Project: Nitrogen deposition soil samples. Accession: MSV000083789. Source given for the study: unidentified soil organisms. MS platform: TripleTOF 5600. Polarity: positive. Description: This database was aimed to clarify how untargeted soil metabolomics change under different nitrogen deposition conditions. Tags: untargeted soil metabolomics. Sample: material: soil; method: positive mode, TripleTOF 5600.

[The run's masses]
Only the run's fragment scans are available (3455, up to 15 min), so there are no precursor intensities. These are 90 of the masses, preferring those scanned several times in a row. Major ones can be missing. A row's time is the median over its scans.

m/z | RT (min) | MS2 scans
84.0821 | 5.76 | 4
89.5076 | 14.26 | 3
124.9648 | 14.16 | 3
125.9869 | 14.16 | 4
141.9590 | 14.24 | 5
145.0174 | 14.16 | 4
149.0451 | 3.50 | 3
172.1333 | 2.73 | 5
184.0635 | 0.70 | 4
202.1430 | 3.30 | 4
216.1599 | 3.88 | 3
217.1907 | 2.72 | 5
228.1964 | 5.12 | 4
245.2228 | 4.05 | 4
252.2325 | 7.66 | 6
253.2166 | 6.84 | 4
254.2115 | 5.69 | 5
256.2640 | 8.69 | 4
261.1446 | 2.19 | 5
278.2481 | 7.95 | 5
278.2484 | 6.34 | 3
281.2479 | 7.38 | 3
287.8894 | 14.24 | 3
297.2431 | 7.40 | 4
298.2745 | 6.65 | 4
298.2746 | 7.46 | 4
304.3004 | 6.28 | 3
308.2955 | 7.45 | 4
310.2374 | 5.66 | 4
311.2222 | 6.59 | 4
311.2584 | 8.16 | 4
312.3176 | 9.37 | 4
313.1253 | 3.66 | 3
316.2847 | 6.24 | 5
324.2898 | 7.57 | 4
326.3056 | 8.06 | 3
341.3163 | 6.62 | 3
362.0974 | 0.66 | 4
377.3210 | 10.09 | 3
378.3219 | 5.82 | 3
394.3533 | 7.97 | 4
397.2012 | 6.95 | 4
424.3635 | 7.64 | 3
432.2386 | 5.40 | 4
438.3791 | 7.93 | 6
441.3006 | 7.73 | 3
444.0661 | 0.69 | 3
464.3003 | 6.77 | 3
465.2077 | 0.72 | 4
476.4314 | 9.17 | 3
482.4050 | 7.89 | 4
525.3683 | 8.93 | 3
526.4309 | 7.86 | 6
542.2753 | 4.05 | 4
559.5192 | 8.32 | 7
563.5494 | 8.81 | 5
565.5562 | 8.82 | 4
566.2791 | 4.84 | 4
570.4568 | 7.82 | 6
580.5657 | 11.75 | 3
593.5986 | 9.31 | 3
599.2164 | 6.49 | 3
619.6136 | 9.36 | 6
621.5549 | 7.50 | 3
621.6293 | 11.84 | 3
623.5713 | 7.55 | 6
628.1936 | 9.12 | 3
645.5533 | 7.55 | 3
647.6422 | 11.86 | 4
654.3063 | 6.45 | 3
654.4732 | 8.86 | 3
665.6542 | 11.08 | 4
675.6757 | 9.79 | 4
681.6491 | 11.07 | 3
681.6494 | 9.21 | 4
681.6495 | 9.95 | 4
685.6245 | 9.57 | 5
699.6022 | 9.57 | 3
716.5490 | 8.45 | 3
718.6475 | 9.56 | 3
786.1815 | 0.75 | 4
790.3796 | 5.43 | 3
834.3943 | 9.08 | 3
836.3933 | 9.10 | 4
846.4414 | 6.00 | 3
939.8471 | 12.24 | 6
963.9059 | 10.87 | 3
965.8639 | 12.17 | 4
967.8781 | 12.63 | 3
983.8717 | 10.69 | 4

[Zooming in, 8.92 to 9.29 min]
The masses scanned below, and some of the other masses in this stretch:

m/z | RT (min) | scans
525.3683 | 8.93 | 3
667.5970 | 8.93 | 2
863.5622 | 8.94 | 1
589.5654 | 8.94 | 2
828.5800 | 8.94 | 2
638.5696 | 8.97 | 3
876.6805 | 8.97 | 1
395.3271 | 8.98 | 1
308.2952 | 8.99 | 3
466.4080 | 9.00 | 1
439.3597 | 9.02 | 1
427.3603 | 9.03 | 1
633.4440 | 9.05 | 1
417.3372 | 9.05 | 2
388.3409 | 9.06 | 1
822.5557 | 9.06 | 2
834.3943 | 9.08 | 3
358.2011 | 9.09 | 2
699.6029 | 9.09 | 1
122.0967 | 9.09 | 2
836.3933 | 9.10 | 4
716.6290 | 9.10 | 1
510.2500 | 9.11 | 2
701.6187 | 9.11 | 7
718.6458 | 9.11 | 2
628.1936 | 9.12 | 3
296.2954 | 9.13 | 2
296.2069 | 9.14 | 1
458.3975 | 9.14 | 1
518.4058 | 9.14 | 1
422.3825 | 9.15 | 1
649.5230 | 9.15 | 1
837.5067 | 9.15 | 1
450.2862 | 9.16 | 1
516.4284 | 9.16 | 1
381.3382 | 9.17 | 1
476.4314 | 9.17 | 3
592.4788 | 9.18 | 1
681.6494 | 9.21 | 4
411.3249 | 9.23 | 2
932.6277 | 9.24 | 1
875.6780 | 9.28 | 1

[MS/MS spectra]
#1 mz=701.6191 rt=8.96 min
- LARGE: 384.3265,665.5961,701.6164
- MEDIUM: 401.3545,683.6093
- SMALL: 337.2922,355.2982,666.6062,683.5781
[M+H]+ of C44H80N2O4; a weak lead is CCCCCCC(O)CCCCCCCCCCC(=O)NCc1cccc(CNC(=O)CCCCCCCCCCC(O)CCCCCC)c1 or something close to it. Likely class: Fatty Acyls.
Assigned peaks:
384.3265 = C26H42NO+
401.3545 = C26H45N2O+
665.5961 = C44H77N2O2+ (2 H2O lost)
683.6093 = C44H79N2O3+ (H2O lost)
701.6164 = C44H81N2O4+ precursor

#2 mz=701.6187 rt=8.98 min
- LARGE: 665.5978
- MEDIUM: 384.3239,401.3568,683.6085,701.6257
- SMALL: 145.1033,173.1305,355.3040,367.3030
[M+H]+ of C44H80N2O4; a weak lead is CCCCCCC(O)CCCCCCCCCCC(=O)NCc1cccc(CNC(=O)CCCCCCCCCCC(O)CCCCCC)c1 or something close to it. Likely class: Fatty Acyls.
Assigned peaks:
401.3568 = C26H45N2O+
665.5978 = C44H77N2O2+ (2 H2O lost)
683.6085 = C44H79N2O3+ (H2O lost)
701.6257 = C44H81N2O4+ precursor

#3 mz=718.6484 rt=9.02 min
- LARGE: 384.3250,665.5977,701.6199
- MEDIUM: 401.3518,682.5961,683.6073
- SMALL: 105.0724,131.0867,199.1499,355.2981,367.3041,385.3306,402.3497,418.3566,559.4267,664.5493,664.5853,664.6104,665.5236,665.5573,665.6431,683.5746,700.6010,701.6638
Best ion formula, uncertain: C44H84N3O4+.
Assigned peaks:
401.3518 = C26H45N2O+
665.5977 = C44H77N2O2+ (2 H2O + NH3 lost)
683.6073 = C44H79N2O3+ (H2O + NH3 lost)
701.6199 = C44H81N2O4+ (NH3 lost)

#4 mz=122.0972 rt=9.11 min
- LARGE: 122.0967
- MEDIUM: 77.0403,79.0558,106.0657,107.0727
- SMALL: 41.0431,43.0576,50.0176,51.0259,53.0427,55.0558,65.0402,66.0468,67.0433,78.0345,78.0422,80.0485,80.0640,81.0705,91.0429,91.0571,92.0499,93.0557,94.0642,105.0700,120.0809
Likely formula C8H11N ([M+H]+, ion C8H12N+). Likely class: Pyridines and derivatives.
Structure candidates for C8H11N [M+H]+, most likely first:
0.15 2,4,6-Trimethylpyridine, Cc1cc(C)nc(C)c1
0.06 2,3,6-trimethylpyridine, Cc1ccc(C)c(C)n1
0.04 2,3,5-Trimethylpyridine, Cc1cnc(C)c(C)c1
0.75 other
Assigned peaks:
55.0558 = C4H7+ (C4H5N lost)
65.0402 = C5H5+ (C3H7N lost)
78.0345 = C5H4N+ (C3H8 lost)
79.0558 = C6H7+ (C2H5N lost)
80.0485 = C5H6N+ (C3H6 lost)
81.0705 = C6H9+ (C2H3N lost)
92.0499 = C6H6N+ (C2H6 lost)
94.0642 = C6H8N+ (C2H4 lost)
106.0657 = C7H8N+ (CH4 lost)
122.0967 = C8H12N+ precursor

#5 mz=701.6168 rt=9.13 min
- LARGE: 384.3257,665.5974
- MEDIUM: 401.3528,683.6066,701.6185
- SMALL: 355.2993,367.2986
[M+H]+ of C44H80N2O4; a weak lead is CCCCCCC(O)CCCCCCCCCCC(=O)NCc1cccc(CNC(=O)CCCCCCCCCCC(O)CCCCCC)c1 or something close to it. Likely class: Fatty Acyls.
Assigned peaks:
384.3257 = C26H42NO+
401.3528 = C26H45N2O+
665.5974 = C44H77N2O2+ (2 H2O lost)
683.6066 = C44H79N2O3+ (H2O lost)
701.6185 = C44H81N2O4+ precursor

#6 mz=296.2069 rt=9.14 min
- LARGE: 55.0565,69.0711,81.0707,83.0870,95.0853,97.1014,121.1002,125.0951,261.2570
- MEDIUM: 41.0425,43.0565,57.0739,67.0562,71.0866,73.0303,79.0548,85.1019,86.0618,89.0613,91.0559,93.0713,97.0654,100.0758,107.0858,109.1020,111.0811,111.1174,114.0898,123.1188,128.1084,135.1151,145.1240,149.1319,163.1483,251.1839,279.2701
Candidate ion formulas, none certain: C13H30NO6+ 0.55. If C13H30NO6+: assigned ions: 251.1839 C12H27O5+, 163.1483 C12H19+, 149.1319 C11H17+, 145.1240 C8H17O2+, 125.0951 C8H13O+, 121.1002 C9H13+, 111.1174 C8H15+, 111.0811 C7H11O+, 109.1020 C8H13+, 107.0858 C8H11+, 97.1014 C7H13+, 97.0654 C6H9O+, 95.0853 C7H11+, 93.0713 C7H9+, 91.0559 C7H7+, 89.0613 C4H9O2+, 85.1019 C6H13+, 83.0870 C6H11+, 81.0707 C6H9+, 79.0548 C6H7+, 71.0866 C5H11+, 69.0711 C5H9+.

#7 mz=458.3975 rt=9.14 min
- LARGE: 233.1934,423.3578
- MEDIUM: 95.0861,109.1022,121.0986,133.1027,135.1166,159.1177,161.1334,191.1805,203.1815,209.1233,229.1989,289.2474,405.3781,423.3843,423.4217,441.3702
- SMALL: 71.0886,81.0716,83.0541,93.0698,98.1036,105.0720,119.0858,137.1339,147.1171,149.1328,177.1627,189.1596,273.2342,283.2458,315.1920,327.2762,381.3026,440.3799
Best ion formula, uncertain: C30H52NO2+.

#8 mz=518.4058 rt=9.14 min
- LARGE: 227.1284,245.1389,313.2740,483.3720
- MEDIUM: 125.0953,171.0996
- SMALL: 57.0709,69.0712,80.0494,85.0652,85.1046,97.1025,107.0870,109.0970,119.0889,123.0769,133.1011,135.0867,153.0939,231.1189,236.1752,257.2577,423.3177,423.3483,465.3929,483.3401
Best ion formula, uncertain: C28H56NO7+.
Assigned peaks:
97.1025 = C7H13+
107.0870 = C8H11+
125.0953 = C8H13O+
133.1011 = C10H13+
227.1284 = C12H19O4+
245.1389 = C12H21O5+
313.2740 = C19H37O3+
423.3483 = C26H47O4+
483.3720 = C28H51O6+ (H2O + NH3 lost)

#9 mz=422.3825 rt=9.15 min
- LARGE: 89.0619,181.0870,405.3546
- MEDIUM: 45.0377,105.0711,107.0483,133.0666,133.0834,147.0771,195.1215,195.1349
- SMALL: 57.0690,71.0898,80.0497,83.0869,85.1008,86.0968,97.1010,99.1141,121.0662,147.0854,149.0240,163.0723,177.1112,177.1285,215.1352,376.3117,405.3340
Likely formula C23H48O5 ([M+NH4]+, ion C23H52NO5+).

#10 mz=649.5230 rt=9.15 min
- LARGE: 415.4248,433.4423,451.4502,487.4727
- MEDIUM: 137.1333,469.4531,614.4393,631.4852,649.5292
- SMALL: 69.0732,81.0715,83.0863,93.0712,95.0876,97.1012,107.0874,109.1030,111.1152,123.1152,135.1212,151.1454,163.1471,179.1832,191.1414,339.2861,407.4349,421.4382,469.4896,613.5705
Neutral losses: C6H10O5 to 487.4727. Fragments with one fitting formula: 137.1333 C10H17+, 97.1012 C7H13+, 81.0715 C6H9+.

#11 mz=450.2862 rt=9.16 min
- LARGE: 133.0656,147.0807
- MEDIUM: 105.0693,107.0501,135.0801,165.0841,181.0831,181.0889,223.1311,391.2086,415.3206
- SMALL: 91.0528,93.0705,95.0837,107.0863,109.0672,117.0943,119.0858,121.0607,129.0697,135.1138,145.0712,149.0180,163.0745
Likely formula C25H36O6 ([M+NH4]+, ion C25H40NO6+). Likely class: Benzene and substituted derivatives.
Assigned peaks:
93.0705 = C7H9+
105.0693 = C8H9+
107.0501 = C7H7O+
119.0858 = C9H11+
129.0697 = C10H9+
133.0656 = C9H9O+
135.0801 = C9H11O+
147.0807 = C10H11O+
163.0745 = C10H11O2+

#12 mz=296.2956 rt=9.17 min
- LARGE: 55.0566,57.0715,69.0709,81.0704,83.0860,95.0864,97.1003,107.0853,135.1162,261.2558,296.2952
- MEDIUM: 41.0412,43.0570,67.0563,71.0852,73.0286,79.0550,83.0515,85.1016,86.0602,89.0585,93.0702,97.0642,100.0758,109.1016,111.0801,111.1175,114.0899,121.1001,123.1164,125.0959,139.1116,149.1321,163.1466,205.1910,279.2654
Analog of FA 18:1 amide; mass difference +14.0157, +CH2. (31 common, 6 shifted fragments) Formula C19H37NO, [M+H]+. Likely change: one more CH2 (methylated form or homolog). The formula is firmer than the structure.
Assigned peaks:
69.0709 = C5H9+
71.0852 = C5H11+
79.0550 = C6H7+
81.0704 = C6H9+
83.0860 = C6H11+
85.1016 = C6H13+
86.0602 = C4H8NO+
93.0702 = C7H9+
95.0864 = C7H11+
97.0642 = C6H9O+ (C13H29N lost)
97.1003 = C7H13+ (C12H25NO lost)
100.0758 = C5H10NO+ (C14H28 lost)
107.0853 = C8H11+
109.1016 = C8H13+ (C11H25NO lost)
111.0801 = C7H11O+ (C12H27N lost)
111.1175 = C8H15+ (C11H23NO lost)
121.1001 = C9H13+
123.1164 = C9H15+ (C10H23NO lost)
125.0959 = C8H13O+ (C11H25N lost)
135.1162 = C10H15+
139.1116 = C9H15O+ (C10H23N lost)
149.1321 = C11H17+
261.2558 = C19H33+ (H2O + NH3 lost)
296.2952 = C19H38NO+ precursor

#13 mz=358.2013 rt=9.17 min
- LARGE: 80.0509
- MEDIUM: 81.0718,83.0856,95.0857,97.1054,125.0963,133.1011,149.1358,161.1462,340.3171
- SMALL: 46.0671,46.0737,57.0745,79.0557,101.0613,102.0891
Best ion formula, uncertain: C21H28NO4+. A better scan would help confirm this.
Assigned peaks:
79.0557 = C6H7+
80.0509 = C5H6N+
83.0856 = C6H11+
95.0857 = C7H11+
125.0963 = C8H13O+
133.1011 = C10H13+

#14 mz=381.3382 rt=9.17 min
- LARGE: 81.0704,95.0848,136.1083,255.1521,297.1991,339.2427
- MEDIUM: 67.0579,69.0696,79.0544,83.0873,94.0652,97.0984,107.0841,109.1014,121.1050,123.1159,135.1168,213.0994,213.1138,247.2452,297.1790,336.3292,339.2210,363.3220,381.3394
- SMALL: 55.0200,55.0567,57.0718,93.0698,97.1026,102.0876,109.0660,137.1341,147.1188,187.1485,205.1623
Fragments with one fitting formula: 109.1014 C8H13+, 97.1026 C7H13+, 94.0652 C6H8N+, 81.0704 C6H9+, 79.0544 C6H7+, 69.0696 C5H9+.

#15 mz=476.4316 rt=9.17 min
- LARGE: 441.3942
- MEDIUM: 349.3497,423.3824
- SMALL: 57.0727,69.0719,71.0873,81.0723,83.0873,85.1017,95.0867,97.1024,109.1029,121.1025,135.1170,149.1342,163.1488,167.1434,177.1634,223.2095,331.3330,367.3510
Likely the lipid MG 24:0;O (C27H54O5, [M+NH4]+).
Assigned peaks:
149.1342 = C11H17+
349.3497 = C24H45O+
423.3824 = C27H51O3+ (2 H2O + NH3 lost)
441.3942 = C27H53O4+ (H2O + NH3 lost)

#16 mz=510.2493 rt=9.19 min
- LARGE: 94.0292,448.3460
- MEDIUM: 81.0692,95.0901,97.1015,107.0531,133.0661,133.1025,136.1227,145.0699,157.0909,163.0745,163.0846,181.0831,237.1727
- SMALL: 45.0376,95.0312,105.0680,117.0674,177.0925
The ion is C29H36NO7+. This ion alone may not settle the call.

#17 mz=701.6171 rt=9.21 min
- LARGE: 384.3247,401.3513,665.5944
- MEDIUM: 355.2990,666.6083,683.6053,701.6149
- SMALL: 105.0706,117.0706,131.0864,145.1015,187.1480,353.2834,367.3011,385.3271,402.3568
[M+H]+ of C44H80N2O4; a weak lead is CCCCCCC(O)CCCCCCCCCCC(=O)NCc1cccc(CNC(=O)CCCCCCCCCCC(O)CCCCCC)c1 or something close to it. Likely class: Fatty Acyls.
Assigned peaks:
105.0706 = C8H9+
117.0706 = C9H9+
131.0864 = C10H11+
367.3011 = C26H39O+
384.3247 = C26H42NO+
401.3513 = C26H45N2O+
665.5944 = C44H77N2O2+ (2 H2O lost)
683.6053 = C44H79N2O3+ (H2O lost)
701.6149 = C44H81N2O4+ precursor

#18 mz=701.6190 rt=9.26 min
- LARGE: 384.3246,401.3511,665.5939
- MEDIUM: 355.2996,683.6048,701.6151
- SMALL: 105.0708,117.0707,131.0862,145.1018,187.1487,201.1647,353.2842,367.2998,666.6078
[M+H]+ of C44H80N2O4; a weak lead is CCCCCCC(O)CCCCCCCCCCC(=O)NCc1cccc(CNC(=O)CCCCCCCCCCC(O)CCCCCC)c1 or something close to it.
Assigned peaks:
105.0708 = C8H9+
117.0707 = C9H9+
131.0862 = C10H11+
355.2996 = C25H39O+
367.2998 = C26H39O+
665.5939 = C44H77N2O2+ (2 H2O lost)
683.6048 = C44H79N2O3+ (H2O lost)
701.6151 = C44H81N2O4+ precursor

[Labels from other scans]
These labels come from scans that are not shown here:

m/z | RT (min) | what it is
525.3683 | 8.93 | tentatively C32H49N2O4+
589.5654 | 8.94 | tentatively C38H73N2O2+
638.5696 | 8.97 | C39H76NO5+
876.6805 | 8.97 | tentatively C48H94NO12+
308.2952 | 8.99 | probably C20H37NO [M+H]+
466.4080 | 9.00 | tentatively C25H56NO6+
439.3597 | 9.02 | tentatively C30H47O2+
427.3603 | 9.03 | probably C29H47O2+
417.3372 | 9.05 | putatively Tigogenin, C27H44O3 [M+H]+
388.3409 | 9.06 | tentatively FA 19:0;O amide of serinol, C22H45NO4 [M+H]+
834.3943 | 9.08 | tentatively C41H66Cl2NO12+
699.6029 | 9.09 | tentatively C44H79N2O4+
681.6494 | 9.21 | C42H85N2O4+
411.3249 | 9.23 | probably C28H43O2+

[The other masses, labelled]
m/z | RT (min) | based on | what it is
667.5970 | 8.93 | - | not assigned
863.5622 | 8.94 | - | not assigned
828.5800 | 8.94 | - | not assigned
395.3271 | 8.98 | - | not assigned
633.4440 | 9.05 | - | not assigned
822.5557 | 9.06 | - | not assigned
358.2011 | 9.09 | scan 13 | tentatively C21H28NO4+
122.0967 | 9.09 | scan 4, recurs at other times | probably C8H11N [M+H]+ (perhaps background, or a peak's tail)
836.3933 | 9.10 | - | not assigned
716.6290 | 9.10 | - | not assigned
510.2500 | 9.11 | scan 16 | probably C29H36NO7+
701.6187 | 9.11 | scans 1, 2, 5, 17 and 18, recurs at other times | tentatively CCCCCCC(O)CCCCCCCCCCC(=O)NCc1cccc(CNC(=O)CCCCCCCCCCC(O)CCCCCC)c1 or an isomer, C44H80N2O4 [M+H]+, usually a lab contaminant (perhaps background, or a peak's tail)
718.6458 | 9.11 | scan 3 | tentatively C44H84N3O4+
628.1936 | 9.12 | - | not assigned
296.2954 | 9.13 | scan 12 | probably C19H37NO [M+H]+
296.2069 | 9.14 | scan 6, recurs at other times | not assigned (perhaps background, or a peak's tail)
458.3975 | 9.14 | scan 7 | tentatively C30H52NO2+
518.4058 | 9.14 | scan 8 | tentatively C28H56NO7+
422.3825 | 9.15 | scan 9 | probably C23H48O5 [M+NH4]+
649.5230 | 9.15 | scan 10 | not assigned
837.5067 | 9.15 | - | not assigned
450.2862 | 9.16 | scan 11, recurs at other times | probably C25H36O6 [M+NH4]+ (perhaps background, or a peak's tail)
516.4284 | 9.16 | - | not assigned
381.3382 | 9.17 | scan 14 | not assigned
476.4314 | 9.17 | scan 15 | likely MG 24:0;O, C27H54O5 [M+NH4]+
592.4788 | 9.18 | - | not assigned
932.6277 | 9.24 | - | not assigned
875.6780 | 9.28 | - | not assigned